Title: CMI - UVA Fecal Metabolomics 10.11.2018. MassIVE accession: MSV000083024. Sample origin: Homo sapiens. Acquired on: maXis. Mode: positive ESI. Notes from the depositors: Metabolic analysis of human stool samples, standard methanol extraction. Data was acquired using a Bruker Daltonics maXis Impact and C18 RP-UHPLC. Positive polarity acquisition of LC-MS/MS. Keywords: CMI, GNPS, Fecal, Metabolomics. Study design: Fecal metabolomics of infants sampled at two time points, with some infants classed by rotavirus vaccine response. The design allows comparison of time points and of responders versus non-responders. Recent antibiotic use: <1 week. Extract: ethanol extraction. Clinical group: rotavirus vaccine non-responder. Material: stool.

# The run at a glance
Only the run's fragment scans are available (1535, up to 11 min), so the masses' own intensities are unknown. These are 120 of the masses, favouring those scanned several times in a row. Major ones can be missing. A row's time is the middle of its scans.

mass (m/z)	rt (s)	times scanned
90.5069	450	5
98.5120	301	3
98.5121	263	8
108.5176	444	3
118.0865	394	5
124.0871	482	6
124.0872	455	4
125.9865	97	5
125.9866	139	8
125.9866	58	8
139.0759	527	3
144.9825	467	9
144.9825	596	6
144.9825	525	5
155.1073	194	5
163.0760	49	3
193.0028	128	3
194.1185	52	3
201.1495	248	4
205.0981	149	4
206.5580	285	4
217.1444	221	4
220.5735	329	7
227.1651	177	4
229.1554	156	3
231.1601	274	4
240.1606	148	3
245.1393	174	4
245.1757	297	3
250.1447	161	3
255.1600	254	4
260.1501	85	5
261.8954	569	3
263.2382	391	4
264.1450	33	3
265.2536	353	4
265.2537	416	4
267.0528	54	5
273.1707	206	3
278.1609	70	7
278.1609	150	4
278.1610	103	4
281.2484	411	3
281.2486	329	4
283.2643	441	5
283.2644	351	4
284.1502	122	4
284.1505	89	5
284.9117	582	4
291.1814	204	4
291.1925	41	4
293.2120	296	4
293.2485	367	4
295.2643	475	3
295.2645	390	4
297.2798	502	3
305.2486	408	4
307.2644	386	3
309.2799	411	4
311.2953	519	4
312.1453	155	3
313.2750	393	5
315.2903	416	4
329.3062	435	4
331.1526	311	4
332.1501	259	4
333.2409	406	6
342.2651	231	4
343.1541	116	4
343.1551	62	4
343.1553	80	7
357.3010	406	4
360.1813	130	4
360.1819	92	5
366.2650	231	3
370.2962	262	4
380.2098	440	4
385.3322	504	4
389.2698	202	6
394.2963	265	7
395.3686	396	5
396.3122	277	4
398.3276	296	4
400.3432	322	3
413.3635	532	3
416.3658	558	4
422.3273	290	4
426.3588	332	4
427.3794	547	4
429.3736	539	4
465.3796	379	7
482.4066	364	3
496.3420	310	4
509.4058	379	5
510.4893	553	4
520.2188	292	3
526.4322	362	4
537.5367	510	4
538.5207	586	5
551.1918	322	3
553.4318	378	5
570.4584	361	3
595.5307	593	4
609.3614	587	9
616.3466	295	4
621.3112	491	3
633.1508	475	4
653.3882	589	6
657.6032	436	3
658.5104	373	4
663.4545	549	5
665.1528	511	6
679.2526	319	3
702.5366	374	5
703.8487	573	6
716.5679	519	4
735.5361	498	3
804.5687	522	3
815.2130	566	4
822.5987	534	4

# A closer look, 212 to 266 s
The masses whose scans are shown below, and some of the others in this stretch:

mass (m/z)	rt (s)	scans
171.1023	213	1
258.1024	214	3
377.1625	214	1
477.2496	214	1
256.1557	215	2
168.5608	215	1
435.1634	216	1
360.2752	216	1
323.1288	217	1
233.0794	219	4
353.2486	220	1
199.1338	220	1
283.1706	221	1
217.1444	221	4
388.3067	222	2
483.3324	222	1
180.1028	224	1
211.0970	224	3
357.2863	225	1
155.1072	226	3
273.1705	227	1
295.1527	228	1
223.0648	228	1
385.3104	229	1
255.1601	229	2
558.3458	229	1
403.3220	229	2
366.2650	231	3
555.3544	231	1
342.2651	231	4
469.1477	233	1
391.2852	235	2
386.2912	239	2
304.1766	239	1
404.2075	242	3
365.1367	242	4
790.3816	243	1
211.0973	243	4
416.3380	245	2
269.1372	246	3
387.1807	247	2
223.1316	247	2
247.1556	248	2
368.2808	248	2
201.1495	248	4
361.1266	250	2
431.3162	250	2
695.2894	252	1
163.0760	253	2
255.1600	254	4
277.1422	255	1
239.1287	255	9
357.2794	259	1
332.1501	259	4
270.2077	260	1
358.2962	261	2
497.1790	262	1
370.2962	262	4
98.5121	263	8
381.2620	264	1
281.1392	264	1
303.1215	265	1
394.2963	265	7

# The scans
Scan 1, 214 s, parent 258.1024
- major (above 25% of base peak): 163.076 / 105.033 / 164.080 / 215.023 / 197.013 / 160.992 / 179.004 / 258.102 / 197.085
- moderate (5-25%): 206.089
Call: Probably not a sample metabolite as such: calcium adduct ion, CaC10H20NO4+.

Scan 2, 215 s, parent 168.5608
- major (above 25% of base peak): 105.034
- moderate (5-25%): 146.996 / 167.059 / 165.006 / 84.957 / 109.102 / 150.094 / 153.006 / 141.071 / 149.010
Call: No annotation.

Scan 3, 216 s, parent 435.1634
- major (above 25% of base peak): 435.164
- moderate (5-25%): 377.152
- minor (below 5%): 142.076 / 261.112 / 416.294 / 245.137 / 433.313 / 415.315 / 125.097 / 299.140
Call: Tentative composition C20H28NaO9+. This ion alone may not settle the call.

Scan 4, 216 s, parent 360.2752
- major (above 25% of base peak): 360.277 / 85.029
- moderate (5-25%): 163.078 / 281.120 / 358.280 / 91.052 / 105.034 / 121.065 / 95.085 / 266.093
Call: acylcarnitine; CAR 12:0;O; C19H37NO5; [M+H]+.
Assigned peaks:
85.029: C4H5O2+
95.085: C7H11+
105.034: C7H5O+
121.065: C8H9O+
360.277: C19H38NO5+ precursor

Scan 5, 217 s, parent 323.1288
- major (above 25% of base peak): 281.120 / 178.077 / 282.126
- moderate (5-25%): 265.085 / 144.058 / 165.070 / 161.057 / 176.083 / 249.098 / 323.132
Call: Ion C20H19O4+, likely [M+H]+ of C20H18O4; structure open.

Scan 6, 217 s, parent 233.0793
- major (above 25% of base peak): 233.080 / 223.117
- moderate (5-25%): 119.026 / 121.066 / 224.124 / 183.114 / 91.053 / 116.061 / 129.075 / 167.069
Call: Unassigned.

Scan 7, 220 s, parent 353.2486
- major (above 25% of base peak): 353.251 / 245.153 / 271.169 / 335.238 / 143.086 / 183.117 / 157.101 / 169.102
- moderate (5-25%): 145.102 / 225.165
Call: Neutral losses: H2O to 335.238. Fragments with one fitting formula: 169.102 C13H13+, 157.101 C12H13+, 143.086 C11H11+.

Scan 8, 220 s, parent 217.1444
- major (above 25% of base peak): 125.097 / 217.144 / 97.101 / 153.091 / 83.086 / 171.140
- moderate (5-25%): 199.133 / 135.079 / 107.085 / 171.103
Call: [M+H]+ of C11H20O4; best candidate, uncertain: azelaic acid monoethyl ester, CCOC(=O)CCCCCCCC(=O)O.
Assigned peaks:
83.086: C6H11+
97.101: C7H13+
107.085: C8H11+
125.097: C8H13O+ (C3H8O3 lost)
153.091: C9H13O2+
199.133: C11H19O3+ (H2O lost)
217.144: C11H21O4+ precursor
Chance of each structure for C11H20O4 [M+H]+:
0.54 azelaic acid monoethyl ester, CCOC(=O)CCCCCCCC(=O)O
0.03 Undecanedioic acid, O=C(O)CCCCCCCCCC(=O)O
0.43 not listed

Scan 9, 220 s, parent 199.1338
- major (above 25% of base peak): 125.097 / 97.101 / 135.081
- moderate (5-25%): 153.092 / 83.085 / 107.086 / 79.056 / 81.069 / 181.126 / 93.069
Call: Elutes with scan 8, and together they fit one molecule, C11H20O4, as [M+H]+ there and [M+H-H2O]+ here. The ion is then C11H19O3+.
Assigned peaks:
81.069: C6H9+
83.085: C6H11+
93.069: C7H9+
97.101: C7H13+
107.086: C8H11+ (C3H8O3 lost)
125.097: C8H13O+ (C3H6O2 lost)
135.081: C9H11O+
153.092: C9H13O2+ (C2H6O lost)

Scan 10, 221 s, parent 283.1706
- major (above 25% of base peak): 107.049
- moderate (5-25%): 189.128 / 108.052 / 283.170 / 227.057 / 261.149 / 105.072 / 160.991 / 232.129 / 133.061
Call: Ion C19H23O2+, likely [M+H]+ of C19H22O2; structure open.
Assigned peaks:
107.049: C7H7O+
189.128: C13H17O+ (C6H6O lost)
283.170: C19H23O2+ precursor

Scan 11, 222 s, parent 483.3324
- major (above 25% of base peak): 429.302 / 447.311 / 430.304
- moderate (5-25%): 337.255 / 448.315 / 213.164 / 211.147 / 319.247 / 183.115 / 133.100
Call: Ion C27H47O7+, likely [M+H]+ of C27H46O7; structure open. Likely class: Steroids and steroid derivatives. This scan alone may not settle the call.
Assigned peaks:
133.100: C10H13+
213.164: C16H21+
429.302: C27H41O4+ (3 H2O lost)
447.311: C27H43O5+ (2 H2O lost)
Chance of each structure for C27H46O7 [M+H]+:
0.07 CC(CCC(=O)OCC(O)CO)C1CCC2C3C(O)CC4CC(O)CCC4(C)C3CC(O)C12C (in silico)
0.04 CC(CCC(=O)OC(CO)CO)C1CCC2C3C(O)CC4CC(O)CCC4(C)C3CC(O)C12C (in silico)
0.89 not listed

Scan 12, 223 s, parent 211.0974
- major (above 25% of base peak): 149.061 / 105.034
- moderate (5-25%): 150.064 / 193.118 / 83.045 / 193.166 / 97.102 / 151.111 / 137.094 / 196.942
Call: Ion formula C11H15O4+; adduct and structure open. This scan alone may not settle the call. Some main peaks are unassigned, so the spectrum may be mixed.

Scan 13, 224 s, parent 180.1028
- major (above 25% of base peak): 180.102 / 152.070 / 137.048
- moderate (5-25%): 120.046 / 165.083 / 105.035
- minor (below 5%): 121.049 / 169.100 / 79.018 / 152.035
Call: Ion C10H14NO2+, likely [M+H]+ of C10H13NO2; structure open. Likely class: Benzene and substituted derivatives. This scan alone may not settle the call.
Assigned peaks:
79.018: C5H3O+
120.046: C7H6NO+ (C3H8O lost)
137.048: C7H7NO2+•
152.070: C8H10NO2+ (C2H4 lost)
180.102: C10H14NO2+ precursor
Chance of each structure for C10H13NO2 [M+H]+:
0.36 ethyl 4-(methylamino)benzoate, CCOC(=O)c1ccc(NC)cc1
0.64 not listed

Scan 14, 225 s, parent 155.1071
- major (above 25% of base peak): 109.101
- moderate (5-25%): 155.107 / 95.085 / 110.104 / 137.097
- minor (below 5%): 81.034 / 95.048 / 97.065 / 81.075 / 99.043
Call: Ion C9H15O2+, likely [M+H]+ of C9H14O2; structure open. This scan alone may not settle the call.
Assigned peaks:
81.034: C5H5O+ (C4H10O lost)
95.085: C7H11+ (C2H4O2 lost)
109.101: C8H13+ (CH2O2 lost)
137.097: C9H13O+ (H2O lost)
155.107: C9H15O2+ precursor
Chance of each structure for C9H14O2 [M+H]+:
0.34 4-methyl-2-propan-2-yl-2,3-dihydropyran-6-one, CC1=CC(=O)OC(C(C)C)C1
0.14 2-nonen-4-olide, CCCCCC1C=CC(=O)O1
0.03 2-butan-2-yl-2,3-dihydropyran-6-one, CCC(C)C1CC=CC(=O)O1
0.03 2-butyl-3-methyl-2H-furan-5-one, CCCCC1OC(=O)C=C1C
0.03 2-(3-methylcyclohexen-1-yl)acetic acid, CC1C=C(CC(=O)O)CCC1
0.43 not listed

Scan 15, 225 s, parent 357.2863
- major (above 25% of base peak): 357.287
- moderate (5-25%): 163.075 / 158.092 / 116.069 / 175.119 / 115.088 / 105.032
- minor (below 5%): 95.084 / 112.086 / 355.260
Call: Tentative composition C18H37N4O3+.

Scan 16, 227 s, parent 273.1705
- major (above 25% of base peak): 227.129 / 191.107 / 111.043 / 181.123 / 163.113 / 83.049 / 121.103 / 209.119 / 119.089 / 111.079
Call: Ion formula C14H25O5+; adduct and structure open.
Assigned peaks:
83.049: C5H7O+
163.113: C11H15O+
181.123: C11H17O2+ (C3H8O3 lost)
191.107: C12H15O2+
227.129: C12H19O4+ (C2H6O lost)

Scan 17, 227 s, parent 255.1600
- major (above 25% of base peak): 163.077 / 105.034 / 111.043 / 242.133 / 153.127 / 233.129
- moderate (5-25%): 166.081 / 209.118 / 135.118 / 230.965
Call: Tentative composition C14H23O4+. Some main peaks are unassigned, so the spectrum may be mixed.

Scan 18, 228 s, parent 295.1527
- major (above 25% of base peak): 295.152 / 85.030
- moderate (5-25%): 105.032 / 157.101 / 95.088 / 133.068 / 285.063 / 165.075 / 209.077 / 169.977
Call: Ion formula C14H24NaO5+; adduct and structure open. This ion alone may not settle the call.

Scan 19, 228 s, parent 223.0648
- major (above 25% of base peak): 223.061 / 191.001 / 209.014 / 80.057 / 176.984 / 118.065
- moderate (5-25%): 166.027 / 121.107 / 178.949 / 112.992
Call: Fragments with one fitting formula: 118.065 C8H8N+.

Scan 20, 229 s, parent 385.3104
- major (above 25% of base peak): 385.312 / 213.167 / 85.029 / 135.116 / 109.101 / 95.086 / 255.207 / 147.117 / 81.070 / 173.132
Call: Ion formula C26H41O2+; adduct and structure open. This scan alone may not settle the call.

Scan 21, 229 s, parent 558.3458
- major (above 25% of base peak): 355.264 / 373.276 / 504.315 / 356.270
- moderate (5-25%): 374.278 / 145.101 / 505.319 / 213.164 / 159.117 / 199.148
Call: Tentative composition C29H52NO7S+. This scan alone may not settle the call.

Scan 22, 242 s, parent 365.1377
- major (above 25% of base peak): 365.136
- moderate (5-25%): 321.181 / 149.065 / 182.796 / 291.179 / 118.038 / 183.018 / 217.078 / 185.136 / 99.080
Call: Tentative composition C20H22NaO5+. This scan alone may not settle the call.

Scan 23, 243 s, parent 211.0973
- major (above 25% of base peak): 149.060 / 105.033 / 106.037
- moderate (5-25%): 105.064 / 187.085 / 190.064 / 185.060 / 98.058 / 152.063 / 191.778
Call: [M+H]+ of C11H14O4; best candidate, uncertain: 2-(2-Hydroxyethoxy)ethyl benzoate, O=C(OCCOCCO)c1ccccc1. Likely class: Benzene and substituted derivatives. This scan alone may not settle the call.
Assigned peaks:
105.033: C7H5O+
149.060: C9H9O2+ (C2H6O2 lost)
Chance of each structure for C11H14O4 [M+H]+:
0.66 2-(2-Hydroxyethoxy)ethyl benzoate, O=C(OCCOCCO)c1ccccc1
0.34 not listed

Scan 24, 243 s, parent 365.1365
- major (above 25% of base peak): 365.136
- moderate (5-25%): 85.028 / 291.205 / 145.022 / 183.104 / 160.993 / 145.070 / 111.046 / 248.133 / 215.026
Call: Tentative composition C20H22NaO5+. This scan alone may not settle the call.

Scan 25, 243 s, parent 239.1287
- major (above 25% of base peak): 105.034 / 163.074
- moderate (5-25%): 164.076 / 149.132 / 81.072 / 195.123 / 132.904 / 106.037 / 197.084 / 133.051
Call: Ion formula C13H19O4+; adduct and structure open. This scan alone may not settle the call.

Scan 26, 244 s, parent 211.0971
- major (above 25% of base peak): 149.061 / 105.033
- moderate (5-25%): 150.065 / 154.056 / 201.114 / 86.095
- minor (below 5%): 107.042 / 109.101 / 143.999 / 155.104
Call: Ion C11H15O4+, likely [M+H]+ of C11H14O4; structure open. This scan alone may not settle the call.
Assigned peaks:
105.033: C7H5O+
109.101: C8H13+
149.061: C9H9O2+ (C2H6O2 lost)
Chance of each structure for C11H14O4 [M+H]+:
0.35 2-(2-Hydroxyethoxy)ethyl benzoate, O=C(OCCOCCO)c1ccccc1
0.03 2-(methoxymethoxy)ethyl benzoate, COCOCCOC(=O)c1ccccc1
0.62 not listed

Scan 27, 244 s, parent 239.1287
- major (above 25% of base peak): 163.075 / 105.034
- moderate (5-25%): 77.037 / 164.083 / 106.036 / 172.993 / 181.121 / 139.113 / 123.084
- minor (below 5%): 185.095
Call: Ion C13H19O4+, likely [M+H]+ of C13H18O4; structure open. Likely class: Benzene and substituted derivatives. This scan alone may not settle the call.
Assigned peaks:
105.034: C7H5O+
139.113: C9H15O+
163.075: C10H11O2+ (C3H8O2 lost)
164.083: C10H12O2+•

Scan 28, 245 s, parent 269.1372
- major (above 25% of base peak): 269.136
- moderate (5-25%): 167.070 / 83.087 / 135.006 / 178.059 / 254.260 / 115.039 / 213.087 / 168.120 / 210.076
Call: Fragments with one fitting formula: 115.039 C5H7O3+.

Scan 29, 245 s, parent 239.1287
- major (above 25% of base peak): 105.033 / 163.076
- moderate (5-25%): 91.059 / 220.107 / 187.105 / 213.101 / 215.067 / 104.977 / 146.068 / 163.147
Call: Tentative composition C13H19O4+. Likely class: Benzene and substituted derivatives.
Assigned peaks:
105.033: C7H5O+
163.076: C10H11O2+ (C3H8O2 lost)

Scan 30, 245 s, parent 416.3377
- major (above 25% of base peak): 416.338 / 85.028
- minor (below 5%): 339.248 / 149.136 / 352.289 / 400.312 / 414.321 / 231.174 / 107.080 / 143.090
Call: Lipid: CAR 16:0;O (C23H45NO5, [M+H]+).
Assigned peaks:
85.028: C4H5O2+
416.338: C23H46NO5+ precursor

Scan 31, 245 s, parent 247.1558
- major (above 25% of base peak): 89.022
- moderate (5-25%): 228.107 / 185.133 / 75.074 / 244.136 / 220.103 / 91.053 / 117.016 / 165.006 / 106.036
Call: Tentative composition C12H23O5+. This scan alone may not settle the call.

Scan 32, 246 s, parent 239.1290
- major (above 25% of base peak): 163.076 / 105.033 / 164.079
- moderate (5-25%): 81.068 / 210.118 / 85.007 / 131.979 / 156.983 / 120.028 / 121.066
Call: Ion C13H19O4+, likely [M+H]+ of C13H18O4; structure open. Likely class: Benzene and substituted derivatives. This scan alone may not settle the call.
Assigned peaks:
105.033: C7H5O+
163.076: C10H11O2+ (C3H8O2 lost)
Chance of each structure for C13H18O4 [M+H]+:
0.17 1-(2-hydroxypropoxy)propan-2-yl benzoate, CC(O)COCC(C)OC(=O)c1ccccc1
0.08 1-(1-hydroxypropan-2-yloxy)propan-2-yl benzoate, CC(CO)OCC(C)OC(=O)c1ccccc1
0.08 2-(2-hydroxypropoxy)propyl benzoate, CC(O)COC(C)COC(=O)c1ccccc1
0.05 3-(3-hydroxypropoxy)propyl benzoate, O=C(OCCCOCCCO)c1ccccc1
0.04 2-(1-hydroxypropan-2-yloxy)propyl benzoate, CC(CO)OC(C)COC(=O)c1ccccc1
0.58 not listed

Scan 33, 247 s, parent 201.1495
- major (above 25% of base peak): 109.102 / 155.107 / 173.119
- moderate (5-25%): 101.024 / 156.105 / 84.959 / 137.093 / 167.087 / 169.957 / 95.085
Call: Ion C11H21O3+, likely [M+H]+ of C11H20O3; structure open.
Assigned peaks:
95.085: C7H11+
101.024: C4H5O3+
109.102: C8H13+ (C3H8O3 lost)
155.107: C9H15O2+ (C2H6O lost)

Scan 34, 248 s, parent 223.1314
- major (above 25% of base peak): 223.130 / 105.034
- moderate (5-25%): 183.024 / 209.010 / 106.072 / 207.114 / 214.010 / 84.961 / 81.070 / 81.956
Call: Comes out with scan 33, and the two masses fit one molecule, C11H20O3, as [M+H]+ there and [M+Na]+ here. So this ion is probably C11H20NaO3+.

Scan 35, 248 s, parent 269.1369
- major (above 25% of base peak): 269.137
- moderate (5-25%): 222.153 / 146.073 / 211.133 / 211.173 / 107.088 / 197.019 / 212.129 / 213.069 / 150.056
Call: Tentative composition C12H22NaO5+. This ion alone may not settle the call.

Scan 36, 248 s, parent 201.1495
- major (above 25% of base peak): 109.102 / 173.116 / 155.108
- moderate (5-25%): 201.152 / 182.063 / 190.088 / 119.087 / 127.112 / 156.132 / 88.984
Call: Ion C11H21O3+, likely [M+H]+ of C11H20O3; structure open. This scan alone may not settle the call.
Assigned peaks:
109.102: C8H13+ (C3H8O3 lost)
127.112: C8H15O+ (C3H6O2 lost)
155.108: C9H15O2+ (C2H6O lost)

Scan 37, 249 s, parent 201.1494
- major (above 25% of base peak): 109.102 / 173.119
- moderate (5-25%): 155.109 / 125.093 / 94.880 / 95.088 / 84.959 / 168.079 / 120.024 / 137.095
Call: Ion formula C11H21O3+; adduct and structure open. This scan alone may not settle the call. Some main peaks are unassigned, so the spectrum may be mixed.

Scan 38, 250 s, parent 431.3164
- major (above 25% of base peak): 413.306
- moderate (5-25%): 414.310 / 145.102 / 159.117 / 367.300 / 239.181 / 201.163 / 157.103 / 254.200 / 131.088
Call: Ion C27H43O4+, likely [M+H-2H2O]+ of C27H46O6; structure open. Likely class: Steroids and steroid derivatives.
Assigned peaks:
145.102: C11H13+
159.117: C12H15+
201.163: C15H21+
239.181: C18H23+
367.300: C26H39O+ (CH2O2 + H2O lost)
413.306: C27H41O3+ (H2O lost)
Chance of each structure:
0.12 CC(CCCC(C)(O)C(=O)O)C1CCC2C3C(O)CC4CC(O)CCC4(C)C3CC(O)C12C as [M+H-2H2O]+
0.04 CC(=CCCC(C)C1CCC2C3C(O)CC4CC(O)CCC4(C)C3CC(O)C12C)C(=O)O as [M+H-H2O]+
0.03 CC(CCC(O)C(C)C(=O)O)C1CCC2C3C(O)CC4CC(O)CCC4(C)C3CC(O)C12C as [M+H-2H2O]+
0.81 not listed

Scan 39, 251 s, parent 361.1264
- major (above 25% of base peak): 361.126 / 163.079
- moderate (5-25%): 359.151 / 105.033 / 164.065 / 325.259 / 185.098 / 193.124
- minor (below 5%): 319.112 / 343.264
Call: Tentative composition C17H22NaO7+. This scan alone may not settle the call.

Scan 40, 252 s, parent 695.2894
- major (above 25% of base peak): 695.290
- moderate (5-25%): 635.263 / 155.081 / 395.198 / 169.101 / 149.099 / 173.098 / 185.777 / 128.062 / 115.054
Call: Tentative composition C32H48NaO15+. The call may need more than this one scan.

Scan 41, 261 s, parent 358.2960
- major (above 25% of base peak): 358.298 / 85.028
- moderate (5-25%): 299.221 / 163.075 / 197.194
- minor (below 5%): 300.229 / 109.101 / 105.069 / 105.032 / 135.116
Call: Ion formula C20H40NO4+; adduct and structure open. Likely class: Fatty Acyls.
Assigned peaks:
85.028: C4H5O2+
163.075: C10H11O2+
299.221: C17H31O4+ (C3H9N lost)
358.298: C20H40NO4+ precursor

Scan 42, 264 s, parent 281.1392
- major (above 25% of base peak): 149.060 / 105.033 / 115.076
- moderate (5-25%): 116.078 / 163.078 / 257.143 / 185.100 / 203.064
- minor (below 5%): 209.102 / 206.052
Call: Ion formula C15H21O5+; adduct and structure open. This scan alone may not settle the call.
Assigned peaks:
105.033: C7H5O+
115.076: C6H11O2+
149.060: C9H9O2+

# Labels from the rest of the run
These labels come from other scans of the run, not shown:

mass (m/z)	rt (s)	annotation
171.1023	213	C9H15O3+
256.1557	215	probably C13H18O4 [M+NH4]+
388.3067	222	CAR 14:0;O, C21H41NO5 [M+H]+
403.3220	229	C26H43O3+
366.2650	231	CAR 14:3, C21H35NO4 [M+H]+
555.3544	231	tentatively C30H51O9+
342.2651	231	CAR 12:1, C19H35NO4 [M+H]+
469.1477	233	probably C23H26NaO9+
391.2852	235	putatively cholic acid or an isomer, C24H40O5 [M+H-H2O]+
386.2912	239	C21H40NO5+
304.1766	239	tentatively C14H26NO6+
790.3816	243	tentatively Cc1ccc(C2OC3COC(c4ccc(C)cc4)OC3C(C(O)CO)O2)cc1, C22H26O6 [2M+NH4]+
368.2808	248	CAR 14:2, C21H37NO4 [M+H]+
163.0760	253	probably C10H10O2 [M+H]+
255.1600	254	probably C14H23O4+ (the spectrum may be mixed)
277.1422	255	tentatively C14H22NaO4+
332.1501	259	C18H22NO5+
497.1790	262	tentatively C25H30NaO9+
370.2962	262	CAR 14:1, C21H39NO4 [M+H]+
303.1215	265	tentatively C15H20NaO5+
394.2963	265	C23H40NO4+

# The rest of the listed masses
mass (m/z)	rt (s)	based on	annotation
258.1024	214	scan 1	probably a calcium adduct ion
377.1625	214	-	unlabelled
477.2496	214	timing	probably [2M+H]+ of the molecule that gives 256.1557 (C13H18O4)
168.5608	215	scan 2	unlabelled
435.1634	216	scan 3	tentatively C20H28NaO9+
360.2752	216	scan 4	CAR 12:0;O, C19H37NO5 [M+H]+
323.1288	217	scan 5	probably C20H18O4 [M+H]+
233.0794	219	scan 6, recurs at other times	unlabelled (perhaps background, or a peak's tail)
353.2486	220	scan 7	unlabelled
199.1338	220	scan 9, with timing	probably [M+H-H2O]+ of the molecule that gives 217.1444 (tentatively azelaic acid monoethyl ester)
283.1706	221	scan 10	probably C19H22O2 [M+H]+
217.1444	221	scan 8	tentatively azelaic acid monoethyl ester, C11H20O4 [M+H]+
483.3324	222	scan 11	probably C27H46O7 [M+H]+
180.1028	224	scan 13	probably C10H13NO2 [M+H]+
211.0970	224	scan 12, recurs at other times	probably C11H15O4+ (the spectrum may be mixed) (perhaps background, or a peak's tail)
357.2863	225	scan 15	tentatively C18H37N4O3+
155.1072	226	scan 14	probably C9H14O2 [M+H]+
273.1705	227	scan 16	C14H25O5+
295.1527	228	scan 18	probably C14H24NaO5+
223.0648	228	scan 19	unlabelled
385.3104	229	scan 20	probably C26H41O2+
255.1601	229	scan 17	tentatively C14H23O4+ (the spectrum may be mixed)
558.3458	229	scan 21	tentatively C29H52NO7S+
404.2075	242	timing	probably [M+NH4]+ of the molecule that gives 790.3816 (C22H26O6)
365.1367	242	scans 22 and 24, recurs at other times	tentatively C20H22NaO5+ (perhaps background, or a peak's tail)
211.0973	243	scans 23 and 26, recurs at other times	tentatively 2-(2-Hydroxyethoxy)ethyl benzoate, C11H14O4 [M+H]+, usually a lab contaminant (perhaps background, or a peak's tail)
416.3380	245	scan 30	CAR 16:0;O, C23H45NO5 [M+H]+
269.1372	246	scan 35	tentatively C12H22NaO5+
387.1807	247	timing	probably [M+H]+ of the molecule that gives 790.3816 (C22H26O6)
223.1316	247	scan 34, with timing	probably [M+Na]+ of the molecule that gives 201.1495 (C11H20O3)
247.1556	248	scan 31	tentatively C12H23O5+
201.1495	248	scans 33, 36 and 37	probably C11H20O3 [M+H]+
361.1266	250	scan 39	tentatively C17H22NaO7+
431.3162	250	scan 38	probably C27H46O6 [M+H-2H2O]+
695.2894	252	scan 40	tentatively C32H48NaO15+
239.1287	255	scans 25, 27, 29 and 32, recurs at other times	probably C13H18O4 [M+H]+ (perhaps background, or a peak's tail)
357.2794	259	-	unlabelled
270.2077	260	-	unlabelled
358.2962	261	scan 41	C20H40NO4+
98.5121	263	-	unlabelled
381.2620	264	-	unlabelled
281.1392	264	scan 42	probably C15H21O5+

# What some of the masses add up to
- At 215 s, 2 masses probably come from one molecule, C13H18O4: 256.1557 [M+NH4]+ and 477.2496 [2M+H]+.
- At 221 s, 2 masses probably come from one molecule, tentatively azelaic acid monoethyl ester (C11H20O4): 217.1444 [M+H]+ and 199.1338 [M+H-H2O]+.
- At 243 s, 3 masses probably come from one molecule, tentatively Cc1ccc(C2OC3COC(c4ccc(C)cc4)OC3C(C(O)CO)O2)cc1 (C22H26O6): 790.3816 [2M+NH4]+, 387.1807 [M+H]+ and 404.2075 [M+NH4]+.
- At 248 s, 2 masses probably come from one molecule, C11H20O3: 201.1495 [M+H]+ and 223.1316 [M+Na]+.